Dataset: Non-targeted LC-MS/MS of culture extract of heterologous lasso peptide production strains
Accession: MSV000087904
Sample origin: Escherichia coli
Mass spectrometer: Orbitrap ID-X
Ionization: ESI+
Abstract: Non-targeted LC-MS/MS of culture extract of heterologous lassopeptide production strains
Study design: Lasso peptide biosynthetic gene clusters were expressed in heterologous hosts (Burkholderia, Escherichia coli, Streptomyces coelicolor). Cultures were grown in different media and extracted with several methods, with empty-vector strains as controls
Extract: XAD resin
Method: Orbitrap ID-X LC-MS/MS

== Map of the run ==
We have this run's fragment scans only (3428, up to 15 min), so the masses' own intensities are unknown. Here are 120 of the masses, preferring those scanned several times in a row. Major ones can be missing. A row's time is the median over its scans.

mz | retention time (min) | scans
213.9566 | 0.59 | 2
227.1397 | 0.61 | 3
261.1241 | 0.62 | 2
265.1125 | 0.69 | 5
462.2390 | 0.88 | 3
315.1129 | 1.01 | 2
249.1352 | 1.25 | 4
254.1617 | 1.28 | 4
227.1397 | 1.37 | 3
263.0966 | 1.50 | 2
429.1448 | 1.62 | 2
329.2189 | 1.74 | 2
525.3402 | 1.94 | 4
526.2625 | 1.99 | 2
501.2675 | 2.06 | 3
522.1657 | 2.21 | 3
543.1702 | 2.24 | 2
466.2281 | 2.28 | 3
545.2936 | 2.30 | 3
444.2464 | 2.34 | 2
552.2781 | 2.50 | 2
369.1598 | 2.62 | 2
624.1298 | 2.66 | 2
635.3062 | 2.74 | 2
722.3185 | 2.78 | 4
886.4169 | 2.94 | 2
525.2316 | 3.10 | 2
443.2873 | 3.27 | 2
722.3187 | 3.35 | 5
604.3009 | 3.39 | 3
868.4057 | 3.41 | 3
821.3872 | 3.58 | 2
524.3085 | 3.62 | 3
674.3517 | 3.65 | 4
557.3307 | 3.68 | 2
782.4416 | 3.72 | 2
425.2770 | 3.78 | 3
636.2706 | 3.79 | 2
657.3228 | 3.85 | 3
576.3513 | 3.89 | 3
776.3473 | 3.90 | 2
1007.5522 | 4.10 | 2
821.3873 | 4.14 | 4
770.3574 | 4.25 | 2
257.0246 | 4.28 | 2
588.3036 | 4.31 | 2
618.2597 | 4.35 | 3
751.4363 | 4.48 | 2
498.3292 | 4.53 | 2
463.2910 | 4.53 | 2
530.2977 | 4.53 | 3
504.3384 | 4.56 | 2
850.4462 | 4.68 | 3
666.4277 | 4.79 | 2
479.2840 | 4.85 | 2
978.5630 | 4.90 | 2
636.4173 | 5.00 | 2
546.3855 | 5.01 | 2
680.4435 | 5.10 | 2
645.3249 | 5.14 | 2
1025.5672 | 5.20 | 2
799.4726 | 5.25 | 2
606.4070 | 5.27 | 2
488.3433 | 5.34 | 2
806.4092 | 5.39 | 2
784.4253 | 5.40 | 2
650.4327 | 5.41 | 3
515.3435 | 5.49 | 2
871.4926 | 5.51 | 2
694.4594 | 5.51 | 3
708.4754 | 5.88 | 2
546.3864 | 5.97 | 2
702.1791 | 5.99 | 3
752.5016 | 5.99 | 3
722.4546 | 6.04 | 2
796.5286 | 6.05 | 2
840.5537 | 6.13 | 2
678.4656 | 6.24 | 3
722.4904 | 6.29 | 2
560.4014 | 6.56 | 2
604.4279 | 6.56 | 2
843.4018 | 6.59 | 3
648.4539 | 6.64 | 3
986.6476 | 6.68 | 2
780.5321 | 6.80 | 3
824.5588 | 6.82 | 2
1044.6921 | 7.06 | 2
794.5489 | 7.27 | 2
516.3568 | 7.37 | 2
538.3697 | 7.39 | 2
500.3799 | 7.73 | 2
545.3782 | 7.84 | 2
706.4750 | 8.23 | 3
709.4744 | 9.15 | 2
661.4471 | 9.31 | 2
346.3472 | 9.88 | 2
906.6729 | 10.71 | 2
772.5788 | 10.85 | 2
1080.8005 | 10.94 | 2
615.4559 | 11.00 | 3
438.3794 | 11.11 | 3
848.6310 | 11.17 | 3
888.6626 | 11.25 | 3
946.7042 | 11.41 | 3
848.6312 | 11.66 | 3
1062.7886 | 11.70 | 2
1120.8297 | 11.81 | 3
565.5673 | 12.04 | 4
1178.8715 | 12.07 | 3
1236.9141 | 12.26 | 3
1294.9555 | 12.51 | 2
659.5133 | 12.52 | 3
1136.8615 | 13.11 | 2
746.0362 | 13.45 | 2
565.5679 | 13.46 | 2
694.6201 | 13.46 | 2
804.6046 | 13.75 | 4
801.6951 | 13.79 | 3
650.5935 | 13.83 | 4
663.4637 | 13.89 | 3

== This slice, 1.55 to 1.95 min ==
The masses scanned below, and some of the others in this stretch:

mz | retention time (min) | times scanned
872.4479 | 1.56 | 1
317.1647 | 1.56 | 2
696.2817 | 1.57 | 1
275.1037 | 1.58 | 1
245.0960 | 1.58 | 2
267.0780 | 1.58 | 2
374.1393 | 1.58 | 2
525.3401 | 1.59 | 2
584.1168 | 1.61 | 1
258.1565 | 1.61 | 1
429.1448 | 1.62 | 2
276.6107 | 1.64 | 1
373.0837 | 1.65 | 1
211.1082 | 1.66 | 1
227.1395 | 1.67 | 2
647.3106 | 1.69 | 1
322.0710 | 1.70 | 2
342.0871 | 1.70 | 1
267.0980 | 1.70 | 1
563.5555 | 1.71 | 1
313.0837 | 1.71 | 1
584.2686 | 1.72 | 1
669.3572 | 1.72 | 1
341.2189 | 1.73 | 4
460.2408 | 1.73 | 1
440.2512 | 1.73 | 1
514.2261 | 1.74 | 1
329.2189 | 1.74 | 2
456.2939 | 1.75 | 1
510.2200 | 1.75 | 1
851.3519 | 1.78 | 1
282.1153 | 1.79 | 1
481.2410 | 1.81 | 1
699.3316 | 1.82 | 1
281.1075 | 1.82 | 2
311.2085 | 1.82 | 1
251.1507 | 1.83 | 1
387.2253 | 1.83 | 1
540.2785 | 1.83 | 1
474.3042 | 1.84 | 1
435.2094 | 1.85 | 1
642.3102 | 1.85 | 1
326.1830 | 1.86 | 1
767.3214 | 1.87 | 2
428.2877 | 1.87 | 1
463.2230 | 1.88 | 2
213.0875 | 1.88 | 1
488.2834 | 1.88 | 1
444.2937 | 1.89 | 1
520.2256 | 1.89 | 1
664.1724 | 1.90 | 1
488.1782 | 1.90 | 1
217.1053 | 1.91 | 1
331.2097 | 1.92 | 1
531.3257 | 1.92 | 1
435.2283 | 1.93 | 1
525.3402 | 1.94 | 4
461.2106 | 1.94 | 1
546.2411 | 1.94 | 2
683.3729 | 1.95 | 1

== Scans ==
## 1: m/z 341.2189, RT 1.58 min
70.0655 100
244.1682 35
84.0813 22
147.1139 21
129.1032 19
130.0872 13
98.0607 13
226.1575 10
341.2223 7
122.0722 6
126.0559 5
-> C16H28N4O4, seen as [M+H]+. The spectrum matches prolylprolyllysine, NCCCCC(NC(=O)C1CCCN1C(=O)C1CCCN1)C(=O)O (MSI level 2).
Peak formulas, by exact mass:
- 341.2223: C16H29N4O4+ precursor
- 244.1682: C14H20N4+•
- 130.0872: C6H12NO2+ (*C(CCCCN)C(=O)O)
- 129.1032: C6H13N2O+
- 126.0559: C6H8NO2+
- 98.0607: C5H8NO+ (*C(=O)C1CCCN1)
- 84.0813: C5H10N+
- 70.0655: C4H8N+ pyrrolinium (proline/pyrrolidine immonium)

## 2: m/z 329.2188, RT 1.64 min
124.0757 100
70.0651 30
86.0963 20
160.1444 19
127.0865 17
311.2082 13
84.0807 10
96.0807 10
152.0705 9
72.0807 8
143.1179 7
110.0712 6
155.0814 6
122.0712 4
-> Likely formula C15H28N4O4 ([M+H]+, ion C15H29N4O4+). Confidence 0.85.
Peak formulas, by exact mass:
- 311.2082: C15H27N4O3+ (loss of H2O)
- 160.1444: C7H18N3O+ (loss of C8H11NO3)
- 155.0814: C7H11N2O2+ (loss of C8H18N2O2)
- 152.0705: C8H10NO2+ (loss of C7H19N3O2)
- 143.1179: C7H15N2O+ (loss of C8H14N2O3)
- 127.0865: C6H11N2O+
- 124.0757: C7H10NO+
- 122.0712: C6H8N3+
- 110.0712: C5H8N3+
- 96.0807: C6H10N+
- 86.0963: C5H12N+
- 84.0807: C5H10N+
- 72.0807: C4H10N+
- 70.0651: C4H8N+

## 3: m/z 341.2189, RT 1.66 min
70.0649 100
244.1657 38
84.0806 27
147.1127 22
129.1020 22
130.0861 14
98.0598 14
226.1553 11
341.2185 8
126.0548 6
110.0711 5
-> Level 2: prolylprolyllysine | C16H28N4O4 | [M+H]+ | C1CCN(C(=O)C2CCCN2)C1C(=O)NC(CCCCN)C(=O)O. Belongs to Organic Polymers / Polypeptides.
Peak formulas, by exact mass:
- 341.2185: C16H29N4O4+ precursor
- 244.1657: C11H22N3O3+ (*N1CCCC1C(=O)NC(CCCCN)C(=O)O)
- 226.1553: C11H20N3O2+ (loss of C5H9NO2)
- 147.1127: C6H15N2O2+ (*NC(CCCCN)C(=O)O)
- 130.0861: C6H12NO2+ (*C(CCCCN)C(=O)O)
- 129.1020: C6H13N2O+
- 126.0548: C6H8NO2+
- 110.0711: C5H8N3+
- 98.0598: C5H8NO+ (*C(=O)C1CCCN1)
- 84.0806: C5H10N+
- 70.0649: C4H8N+ pyrrolinium (proline/pyrrolidine immonium)

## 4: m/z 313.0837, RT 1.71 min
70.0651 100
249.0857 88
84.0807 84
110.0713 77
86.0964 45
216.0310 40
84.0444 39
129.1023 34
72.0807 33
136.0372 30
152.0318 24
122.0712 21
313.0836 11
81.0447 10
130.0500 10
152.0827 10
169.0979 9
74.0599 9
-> Ion formula C11H18N2NaO5S+; adduct and structure open. This ion alone may not settle the call. Confidence 0.91.
Peak formulas, by exact mass:
- 313.0836: C11H18N2NaO5S+ precursor
- 249.0857: C10H14N2NaO4+ (loss of CH4OS)
- 216.0310: C6H11NNaO4S+ (loss of C5H7NO)
- 152.0318: C5H7NNaO3+ (loss of C6H11NO2S)
- 136.0372: C5H7NNaO2+ (loss of C6H11NO3S)
- 130.0500: C5H8NO3+ (loss of C6H10NNaO2S)
- 129.1023: C6H13N2O+ (loss of C5H5NaO4S)
- 86.0964: C5H12N+
- 84.0807: C5H10N+
- 84.0444: C4H6NO+
- 81.0447: C4H5N2+
- 74.0599: C3H8NO+
- 72.0807: C4H10N+
- 70.0651: C4H8N+

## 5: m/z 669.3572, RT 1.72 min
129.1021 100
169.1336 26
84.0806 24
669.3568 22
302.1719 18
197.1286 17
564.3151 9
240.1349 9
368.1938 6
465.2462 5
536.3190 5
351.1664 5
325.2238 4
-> Likely formula C29H48N8O10 ([M+H]+, ion C29H49N8O10+). Confidence 0.97. Class: Polypeptides.
Structure candidates for C29H48N8O10 [M+H]+, most likely first:
- CC(C)C(NC(=O)C1CCCN1C(=O)C(CCCCN)NC(=O)C(CCC(N)=O)NC(=O)C1CCC(=O)N1)C(=O)NC(CO)C(=O)O (in silico): 16%
- none of these: 84%
Peak formulas, by exact mass:
- 669.3568: C29H49N8O10+ precursor
- 564.3151: C26H42N7O7+ (loss of C3H7NO3)
- 368.1938: C16H26N5O5+
- 325.2238: C16H29N4O3+
- 240.1349: C11H18N3O3+
- 197.1286: C10H17N2O2+
- 169.1336: C9H17N2O+
- 129.1021: C6H13N2O+
- 84.0806: C5H10N+

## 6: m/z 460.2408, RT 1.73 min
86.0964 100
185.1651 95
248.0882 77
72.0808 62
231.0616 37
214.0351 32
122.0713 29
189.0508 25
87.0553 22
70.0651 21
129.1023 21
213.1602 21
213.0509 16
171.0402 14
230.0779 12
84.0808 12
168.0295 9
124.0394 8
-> Likely formula C19H33N5O8 ([M+H]+, ion C19H34N5O8+). Confidence 1.00. Class: Polypeptides.
Peak formulas, by exact mass:
- 248.0882: C8H14N3O6+
- 231.0616: C8H11N2O6+
- 230.0779: C8H12N3O5+
- 214.0351: C8H8NO6+
- 213.1602: C11H21N2O2+
- 213.0509: C8H9N2O5+
- 189.0508: C6H9N2O5+
- 185.1651: C10H21N2O+
- 171.0402: C6H7N2O4+
- 168.0295: C7H6NO4+
- 129.1023: C6H13N2O+
- 124.0394: C6H6NO2+
- 122.0713: C6H8N3+
- 87.0553: C3H7N2O+
- 86.0964: C5H12N+
- 84.0808: C5H10N+
- 72.0808: C4H10N+
- 70.0651: C4H8N+

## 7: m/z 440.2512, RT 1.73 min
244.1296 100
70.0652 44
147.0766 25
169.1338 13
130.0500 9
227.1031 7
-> Likely formula C20H33N5O6 ([M+H]+, ion C20H34N5O6+). Confidence 1.00. Class: Polypeptides.
Structure candidates for C20H33N5O6 [M+H]+, most likely first:
- CC(C)C(NC(=O)C1CCCN1)C(=O)N1CCCC1C(=O)NC(CCC(N)=O)C(=O)O (in silico): 22%
- none of these: 78%
Peak formulas, by exact mass:
- 244.1296: C10H18N3O4+ (loss of C10H16N2O2)
- 227.1031: C10H15N2O4+
- 169.1338: C9H17N2O+
- 147.0766: C5H11N2O3+
- 130.0500: C5H8NO3+
- 70.0652: C4H8N+

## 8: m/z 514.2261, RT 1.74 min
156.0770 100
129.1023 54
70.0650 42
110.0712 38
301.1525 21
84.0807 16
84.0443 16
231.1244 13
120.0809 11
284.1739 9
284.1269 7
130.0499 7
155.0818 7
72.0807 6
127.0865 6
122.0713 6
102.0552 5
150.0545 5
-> Likely formula C20H31N7O9 ([M+H]+, ion C20H32N7O9+). Confidence 0.98. Class: Polypeptides.
Structure candidates for C20H31N7O9 [M+H]+, most likely first:
- NCCCCC(NC(=O)C(CC(=O)O)NC(=O)C(N)CC(=O)O)C(=O)NC(Cc1cnc[nH]1)C(=O)O (in silico): 10%
- none of these: 90%
Peak formulas, by exact mass:
- 231.1244: C12H15N4O+
- 156.0770: C6H10N3O2+
- 155.0818: C7H11N2O2+
- 150.0545: C8H8NO2+
- 130.0499: C5H8NO3+
- 129.1023: C6H13N2O+
- 127.0865: C6H11N2O+
- 122.0713: C6H8N3+
- 120.0809: C8H10N+
- 110.0712: C5H8N3+
- 102.0552: C4H8NO2+
- 84.0807: C5H10N+
- 84.0443: C4H6NO+
- 72.0807: C4H10N+
- 70.0650: C4H8N+

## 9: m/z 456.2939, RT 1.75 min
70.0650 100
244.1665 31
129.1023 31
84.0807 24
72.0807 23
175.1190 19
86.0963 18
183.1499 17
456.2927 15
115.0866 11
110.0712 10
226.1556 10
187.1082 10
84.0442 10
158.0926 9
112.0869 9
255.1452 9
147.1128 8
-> Likely formula C20H37N7O5 ([M+H]+, ion C20H38N7O5+). Confidence 0.92. Class: Polypeptides.
Peak formulas, by exact mass:
- 456.2927: C20H38N7O5+ precursor
- 255.1452: C11H19N4O3+
- 244.1665: C11H22N3O3+
- 226.1556: C11H20N3O2+
- 187.1082: C8H15N2O3+
- 183.1499: C10H19N2O+
- 175.1190: C6H15N4O2+
- 158.0926: C6H12N3O2+
- 147.1128: C6H15N2O2+
- 129.1023: C6H13N2O+
- 115.0866: C5H11N2O+
- 112.0869: C5H10N3+
- 110.0712: C5H8N3+
- 86.0963: C5H12N+
- 84.0807: C5H10N+
- 84.0442: C4H6NO+
- 72.0807: C4H10N+
- 70.0650: C4H8N+

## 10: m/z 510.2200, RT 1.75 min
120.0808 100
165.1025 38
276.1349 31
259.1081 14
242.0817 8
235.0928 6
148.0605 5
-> Likely formula C22H31N5O9 ([M+H]+, ion C22H32N5O9+). Confidence 0.99.
Structure candidates for C22H31N5O9 [M+H]+, most likely first:
- NC(=O)CCC(NC(=O)C(N)Cc1ccccc1)C(=O)NC(CO)C(=O)NC(CCC(=O)O)C(=O)O (in silico): 22%
- none of these: 78%
Peak formulas, by exact mass:
- 276.1349: C14H18N3O3+
- 259.1081: C14H15N2O3+
- 242.0817: C14H12NO3+
- 235.0928: C8H15N2O6+
- 165.1025: C9H13N2O+
- 148.0605: C5H10NO4+
- 120.0808: C8H10N+

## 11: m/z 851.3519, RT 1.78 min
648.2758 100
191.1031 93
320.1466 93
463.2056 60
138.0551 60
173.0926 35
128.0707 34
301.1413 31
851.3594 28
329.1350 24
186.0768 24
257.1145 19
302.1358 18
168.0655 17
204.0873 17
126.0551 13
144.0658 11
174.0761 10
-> Likely formula C34H54N6O19 ([M+H]+, ion C34H55N6O19+). Confidence 0.94. Class: Carboxylic acids and derivatives.
Structure candidates for C34H54N6O19 [M+H]+, most likely first:
- (NAG)(anNAM)-Aem, CC(=O)NC1C(OC2C3COC(O3)C(NC(C)=O)C2OC(C)C(=O)NC(C)C(=O)NC(CCC(=O)NC(CCCC(N)C(=O)O)C(=O)O)C(=O)O)OC(CO)C(O)C1O: 6%
- CC(=O)NC1C(OC2C3COC(O3)C(NC(C)=O)C2OC(C)C(=O)NC(C)C(=O)NC(CCC(=O)O)C(=O)NC(CCCC(N)C(=O)O)C(=O)O)OC(CO)C(O)C1O: 5%
- none of these: 89%
Peak formulas, by exact mass:
- 851.3594: C34H55N6O19+ precursor
- 302.1358: C12H20N3O6+
- 301.1413: C14H17N6O2+
- 257.1145: C12H13N6O+
- 174.0761: C7H12NO4+
- 173.0926: C7H13N2O3+
- 168.0655: C8H10NO3+
- 144.0658: C6H10NO3+
- 138.0551: C7H8NO2+
- 128.0707: C6H10NO2+
- 126.0551: C6H8NO2+

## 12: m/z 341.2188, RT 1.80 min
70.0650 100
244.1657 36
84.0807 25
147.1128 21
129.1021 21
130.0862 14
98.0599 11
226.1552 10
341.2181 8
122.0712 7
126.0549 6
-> C16H28N4O4, seen as [M+H]+. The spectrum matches prolylprolyllysine, NCCCCC(NC(=O)C1CCCN1C(=O)C1CCCN1)C(=O)O (MSI level 2). (Organic Polymers / Polypeptides).
Peak formulas, by exact mass:
- 341.2181: C16H29N4O4+ precursor
- 244.1657: C11H22N3O3+ (*N1CCCC1C(=O)NC(CCCCN)C(=O)O)
- 226.1552: C11H20N3O2+ (loss of C5H9NO2)
- 147.1128: C6H15N2O2+ (*NC(CCCCN)C(=O)O)
- 130.0862: C6H12NO2+ (*C(CCCCN)C(=O)O)
- 129.1021: C6H13N2O+
- 126.0549: C6H8NO2+
- 98.0599: C5H8NO+ (*C(=O)C1CCCN1)
- 84.0807: C5H10N+
- 70.0650: C4H8N+ pyrrolinium (proline/pyrrolidine immonium)

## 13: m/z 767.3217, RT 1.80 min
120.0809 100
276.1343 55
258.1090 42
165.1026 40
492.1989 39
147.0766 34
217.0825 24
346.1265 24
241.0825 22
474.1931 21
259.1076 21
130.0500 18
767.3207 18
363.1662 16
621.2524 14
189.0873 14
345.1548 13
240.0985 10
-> Likely formula C32H46N8O14 ([M+H]+, ion C32H47N8O14+). Confidence 0.96. Class: Polypeptides.
Structure candidates for C32H46N8O14 [M+H]+, most likely first:
- NC(=O)CCC(NC(=O)C(CCC(=O)O)NC(=O)C(CCC(=O)O)NC(=O)C(CO)NC(=O)C(CCC(N)=O)NC(=O)C(N)Cc1ccccc1)C(=O)O: 48%
- none of these: 52%
Peak formulas, by exact mass:
- 767.3207: C32H47N8O14+ precursor
- 492.1989: C23H30N3O9+
- 346.1265: C14H16N7O4+
- 276.1343: C14H18N3O3+
- 259.1076: C14H15N2O3+
- 189.0873: C7H13N2O4+
- 165.1026: C9H13N2O+
- 147.0766: C5H11N2O3+
- 130.0500: C5H8NO3+
- 120.0809: C8H10N+

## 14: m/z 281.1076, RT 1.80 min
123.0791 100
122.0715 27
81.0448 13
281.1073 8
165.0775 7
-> Tentatively Cc1ncc(Cn2c(C)c(CCO)sc2=O)c(N)n1 (C12H16N4O2S, [M+H]+). Confidence 0.66.
Structure candidates for C12H16N4O2S [M+H]+, most likely first:
- Cc1ncc(Cn2c(C)c(CCO)sc2=O)c(N)n1: 66%
- none of these: 34%
Peak formulas, by exact mass:
- 281.1073: C12H17N4O2S+ precursor
- 165.0775: C7H9N4O+ (loss of C5H8OS)
- 123.0791: C6H9N3+•
- 122.0715: C6H8N3+ (loss of C6H9NO2S)
- 81.0448: C4H5N2+

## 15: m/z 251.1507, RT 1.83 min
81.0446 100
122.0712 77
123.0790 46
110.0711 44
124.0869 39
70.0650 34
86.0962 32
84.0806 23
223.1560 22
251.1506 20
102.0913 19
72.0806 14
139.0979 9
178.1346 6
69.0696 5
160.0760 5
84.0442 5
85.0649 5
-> Likely formula C12H18N4O2 ([M+H]+, ion C12H19N4O2+). Confidence 0.72.
Structure candidates for C12H18N4O2 [M+H]+, most likely first:
- CC(=CCCO)N(C=O)Cc1cnc(C)nc1N: 16%
- none of these: 84%
Peak formulas, by exact mass:
- 251.1506: C12H19N4O2+ precursor
- 223.1560: C11H19N4O+ (loss of CO)
- 178.1346: C10H16N3+ (loss of C2H3NO2)
- 160.0760: C10H10NO+ (loss of C2H9N3O)
- 139.0979: C6H11N4+ (loss of C6H8O2)
- 124.0869: C6H10N3+ (loss of C6H9NO2)
- 123.0790: C6H9N3+•
- 122.0712: C6H8N3+ (loss of C6H11NO2)
- 110.0711: C5H8N3+ (loss of C7H11NO2)
- 102.0913: C5H12NO+ (loss of C7H7N3O)
- 86.0962: C5H12N+ (loss of C7H7N3O2)
- 85.0649: C5H9O+ (loss of C7H10N4O)
- 84.0806: C5H10N+ (loss of C7H9N3O2)
- 84.0442: C4H6NO+ (loss of C8H13N3O)
- 81.0446: C4H5N2+ (loss of C8H14N2O2)
- 72.0806: C4H10N+ (loss of C8H9N3O2)
- 70.0650: C4H8N+ (loss of C8H11N3O2)
- 69.0696: C5H9+ (loss of C7H10N4O2)

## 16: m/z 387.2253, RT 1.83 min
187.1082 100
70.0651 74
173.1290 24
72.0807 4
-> Likely formula C17H30N4O6 ([M+H]+, ion C17H31N4O6+). Confidence 1.00.
Structure candidates for C17H30N4O6 [M+H]+, most likely first:
- CC(NC(=O)C1CCCN1C(=O)C(NC(=O)C(N)C(C)O)C(C)C)C(=O)O (in silico): 21%
- none of these: 79%
Peak formulas, by exact mass:
- 187.1082: C8H15N2O3+
- 173.1290: C8H17N2O2+
- 72.0807: C4H10N+
- 70.0651: C4H8N+

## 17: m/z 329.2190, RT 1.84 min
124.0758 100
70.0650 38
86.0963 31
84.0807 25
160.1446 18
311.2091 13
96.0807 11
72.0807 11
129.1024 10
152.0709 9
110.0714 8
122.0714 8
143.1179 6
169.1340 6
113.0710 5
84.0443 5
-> Likely formula C15H28N4O4 ([M+H]+, ion C15H29N4O4+). Confidence 0.85.
Peak formulas, by exact mass:
- 311.2091: C15H27N4O3+ (loss of H2O)
- 169.1340: C9H17N2O+ (loss of C6H12N2O3)
- 160.1446: C7H18N3O+ (loss of C8H11NO3)
- 152.0709: C8H10NO2+ (loss of C7H19N3O2)
- 143.1179: C7H15N2O+ (loss of C8H14N2O3)
- 129.1024: C6H13N2O+
- 124.0758: C7H10NO+
- 122.0714: C6H8N3+
- 113.0710: C5H9N2O+
- 110.0714: C5H8N3+
- 96.0807: C6H10N+
- 86.0963: C5H12N+
- 84.0807: C5H10N+
- 84.0443: C4H6NO+
- 72.0807: C4H10N+
- 70.0650: C4H8N+

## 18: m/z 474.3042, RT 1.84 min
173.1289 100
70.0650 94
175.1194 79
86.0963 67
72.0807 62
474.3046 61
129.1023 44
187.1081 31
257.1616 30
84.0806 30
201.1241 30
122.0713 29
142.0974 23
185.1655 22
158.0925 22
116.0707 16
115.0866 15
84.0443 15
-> Tentative composition C20H40N7O6+. This ion alone may not settle the call. Confidence 0.65.
Peak formulas, by exact mass:
- 474.3046: C20H40N7O6+ precursor
- 257.1616: C11H21N4O3+
- 201.1241: C9H17N2O3+
- 187.1081: C8H15N2O3+
- 185.1655: C10H21N2O+
- 175.1194: C6H15N4O2+
- 173.1289: C8H17N2O2+
- 158.0925: C6H12N3O2+
- 142.0974: C6H12N3O+
- 129.1023: C6H13N2O+
- 122.0713: C6H8N3+
- 116.0707: C5H10NO2+
- 115.0866: C5H11N2O+
- 86.0963: C5H12N+
- 84.0806: C5H10N+
- 84.0443: C4H6NO+
- 72.0807: C4H10N+
- 70.0650: C4H8N+

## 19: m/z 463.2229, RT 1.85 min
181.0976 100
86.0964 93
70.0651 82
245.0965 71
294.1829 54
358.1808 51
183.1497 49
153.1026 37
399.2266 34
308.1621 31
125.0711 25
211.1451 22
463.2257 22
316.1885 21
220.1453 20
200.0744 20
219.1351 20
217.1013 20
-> Likely formula C19H34N4O7S ([M+H]+, ion C19H35N4O7S+). Confidence 0.99. Class: Polypeptides.
Structure candidates for C19H34N4O7S [M+H]+, most likely first:
- CCC(C)C(NC(=O)C1CCCN1C(=O)C(N)CCS(C)=O)C(=O)NC(CO)C(=O)O (in silico): 16%
- none of these: 84%
Peak formulas, by exact mass:
- 463.2257: C19H35N4O7S+ precursor
- 308.1621: C17H24O5+•
- 220.1453: C12H18N3O+
- 211.1451: C11H19N2O2+
- 200.0744: C9H14NO2S+
- 183.1497: C10H19N2O+
- 181.0976: C9H13N2O2+
- 153.1026: C8H13N2O+
- 125.0711: C6H9N2O+
- 86.0964: C5H12N+
- 70.0651: C4H8N+

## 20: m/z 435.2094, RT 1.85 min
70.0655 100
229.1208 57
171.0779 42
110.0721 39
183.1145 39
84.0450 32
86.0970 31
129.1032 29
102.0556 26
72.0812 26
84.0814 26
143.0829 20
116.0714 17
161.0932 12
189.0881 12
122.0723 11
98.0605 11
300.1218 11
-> Fragments with one fitting formula: 102.0556 C4H8NO2+, 98.0605 C5H8NO+, 86.0970 C5H12N+, 84.0814 C5H10N+, 84.0450 C4H6NO+, 72.0812 C4H10N+, 70.0655 C4H8N+.

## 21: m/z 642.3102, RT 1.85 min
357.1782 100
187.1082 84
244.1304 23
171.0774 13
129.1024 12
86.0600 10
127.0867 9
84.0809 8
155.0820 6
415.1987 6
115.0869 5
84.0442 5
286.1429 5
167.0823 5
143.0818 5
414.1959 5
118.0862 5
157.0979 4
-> Likely formula C27H43N7O11 ([M+H]+, ion C27H44N7O11+). Confidence 0.91.
Peak formulas, by exact mass:
- 415.1987: C21H27N4O5+
- 244.1304: C11H14N7+
- 187.1082: C8H15N2O3+
- 171.0774: C7H11N2O3+
- 167.0823: C8H11N2O2+
- 157.0979: C7H13N2O2+
- 155.0820: C7H11N2O2+
- 143.0818: C6H11N2O2+
- 129.1024: C6H13N2O+
- 127.0867: C6H11N2O+
- 118.0862: C5H12NO2+
- 115.0869: C5H11N2O+
- 86.0600: C4H8NO+
- 84.0809: C5H10N+
- 84.0442: C4H6NO+

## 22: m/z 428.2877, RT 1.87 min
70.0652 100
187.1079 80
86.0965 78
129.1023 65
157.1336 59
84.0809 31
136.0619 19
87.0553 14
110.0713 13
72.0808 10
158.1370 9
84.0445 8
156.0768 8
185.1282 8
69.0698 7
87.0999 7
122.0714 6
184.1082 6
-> Likely formula C20H37N5O5 ([M+H]+, ion C20H38N5O5+). Confidence 0.78.
Peak formulas, by exact mass:
- 187.1079: C8H15N2O3+
- 185.1282: C9H17N2O2+
- 184.1082: C8H14N3O2+
- 157.1336: C8H17N2O+
- 156.0768: C6H10N3O2+
- 136.0619: C5H6N5+
- 129.1023: C6H13N2O+
- 122.0714: C6H8N3+
- 110.0713: C5H8N3+
- 87.0553: C3H7N2O+
- 86.0965: C5H12N+
- 84.0809: C5H10N+
- 84.0445: C4H6NO+
- 72.0808: C4H10N+
- 70.0652: C4H8N+
- 69.0698: C5H9+

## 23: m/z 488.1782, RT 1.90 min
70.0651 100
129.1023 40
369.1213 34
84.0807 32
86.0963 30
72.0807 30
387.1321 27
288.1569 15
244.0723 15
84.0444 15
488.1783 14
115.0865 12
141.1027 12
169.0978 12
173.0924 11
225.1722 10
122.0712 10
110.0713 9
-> Formula candidates: C22H26N5O8+, score 0.12. Fragments with one fitting formula: 173.0924 C7H13N2O3+, 141.1027 C7H13N2O+, 129.1023 C6H13N2O+, 122.0712 C6H8N3+, 115.0865 C5H11N2O+, 110.0713 C5H8N3+, 86.0963 C5H12N+, 84.0807 C5H10N+, 84.0444 C4H6NO+, 72.0807 C4H10N+, 70.0651 C4H8N+.

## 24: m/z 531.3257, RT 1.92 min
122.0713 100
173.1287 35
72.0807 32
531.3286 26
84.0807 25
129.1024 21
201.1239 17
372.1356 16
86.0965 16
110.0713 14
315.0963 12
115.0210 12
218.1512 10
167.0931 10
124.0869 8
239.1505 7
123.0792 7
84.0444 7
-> Fragments with one fitting formula: 173.1287 C8H17N2O2+, 129.1024 C6H13N2O+, 124.0869 C6H10N3+, 122.0713 C6H8N3+, 110.0713 C5H8N3+, 86.0965 C5H12N+, 84.0807 C5H10N+, 84.0444 C4H6NO+, 72.0807 C4H10N+.

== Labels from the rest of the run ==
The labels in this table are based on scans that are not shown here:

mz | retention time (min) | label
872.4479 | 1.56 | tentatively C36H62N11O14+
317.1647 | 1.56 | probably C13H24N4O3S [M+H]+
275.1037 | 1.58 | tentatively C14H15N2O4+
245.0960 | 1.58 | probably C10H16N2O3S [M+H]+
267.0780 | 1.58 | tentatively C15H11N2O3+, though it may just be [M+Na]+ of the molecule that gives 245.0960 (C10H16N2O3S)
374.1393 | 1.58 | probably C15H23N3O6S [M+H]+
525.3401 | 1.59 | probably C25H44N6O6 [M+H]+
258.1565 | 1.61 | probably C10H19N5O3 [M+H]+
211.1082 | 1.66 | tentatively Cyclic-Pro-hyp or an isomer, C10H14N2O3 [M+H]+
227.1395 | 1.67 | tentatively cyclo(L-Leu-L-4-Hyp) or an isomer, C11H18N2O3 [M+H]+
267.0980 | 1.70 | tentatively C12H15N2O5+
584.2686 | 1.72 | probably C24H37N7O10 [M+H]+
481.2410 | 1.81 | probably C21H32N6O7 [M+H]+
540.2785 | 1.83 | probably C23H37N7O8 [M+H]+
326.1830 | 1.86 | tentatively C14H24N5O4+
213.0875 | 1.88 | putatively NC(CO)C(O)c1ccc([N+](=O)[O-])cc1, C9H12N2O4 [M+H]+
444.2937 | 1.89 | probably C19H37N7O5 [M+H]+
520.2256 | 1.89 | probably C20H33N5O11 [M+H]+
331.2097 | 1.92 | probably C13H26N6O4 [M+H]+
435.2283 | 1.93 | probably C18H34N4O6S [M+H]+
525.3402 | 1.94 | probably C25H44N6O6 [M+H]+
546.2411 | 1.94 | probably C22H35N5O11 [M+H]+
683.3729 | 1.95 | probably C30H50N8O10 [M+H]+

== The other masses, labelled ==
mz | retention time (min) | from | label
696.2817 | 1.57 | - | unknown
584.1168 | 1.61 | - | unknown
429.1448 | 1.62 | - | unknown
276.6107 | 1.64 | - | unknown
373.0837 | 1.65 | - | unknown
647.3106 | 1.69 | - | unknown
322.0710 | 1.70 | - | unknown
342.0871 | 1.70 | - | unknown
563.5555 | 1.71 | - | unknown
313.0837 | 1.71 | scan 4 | probably C11H18N2NaO5S+
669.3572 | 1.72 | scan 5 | probably C29H48N8O10 [M+H]+
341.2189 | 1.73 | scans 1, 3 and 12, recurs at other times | putatively prolylprolyllysine, C16H28N4O4 [M+H]+ (perhaps background, or a peak's tail)
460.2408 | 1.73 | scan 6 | probably C19H33N5O8 [M+H]+
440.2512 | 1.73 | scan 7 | probably C20H33N5O6 [M+H]+
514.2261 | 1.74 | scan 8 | probably C20H31N7O9 [M+H]+
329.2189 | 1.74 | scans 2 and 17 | probably C15H28N4O4 [M+H]+
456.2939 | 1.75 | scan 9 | probably C20H37N7O5 [M+H]+
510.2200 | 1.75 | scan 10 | probably C22H31N5O9 [M+H]+
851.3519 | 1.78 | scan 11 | probably C34H54N6O19 [M+H]+
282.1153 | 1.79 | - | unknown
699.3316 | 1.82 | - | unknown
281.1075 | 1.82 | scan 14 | tentatively Cc1ncc(Cn2c(C)c(CCO)sc2=O)c(N)n1, C12H16N4O2S [M+H]+
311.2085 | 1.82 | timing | probably [M+H-H2O]+ of the molecule that gives 329.2189 (C15H28N4O4)
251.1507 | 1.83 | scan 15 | probably C12H18N4O2 [M+H]+
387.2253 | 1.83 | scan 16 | probably C17H30N4O6 [M+H]+
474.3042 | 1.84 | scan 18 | tentatively C20H40N7O6+
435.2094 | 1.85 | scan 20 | unknown
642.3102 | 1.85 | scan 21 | probably C27H43N7O11 [M+H]+
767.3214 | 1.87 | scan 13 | probably C32H46N8O14 [M+H]+
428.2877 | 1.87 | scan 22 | probably C20H37N5O5 [M+H]+
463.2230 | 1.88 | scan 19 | probably C19H34N4O7S [M+H]+
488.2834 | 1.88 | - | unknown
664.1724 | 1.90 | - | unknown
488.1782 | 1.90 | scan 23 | unknown
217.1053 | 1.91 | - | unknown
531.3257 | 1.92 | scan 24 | unknown
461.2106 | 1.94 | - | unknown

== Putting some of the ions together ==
- At 1.74 min, 2 masses probably come from one molecule, C15H28N4O4: 329.2189 [M+H]+ and 311.2085 [M+H-H2O]+.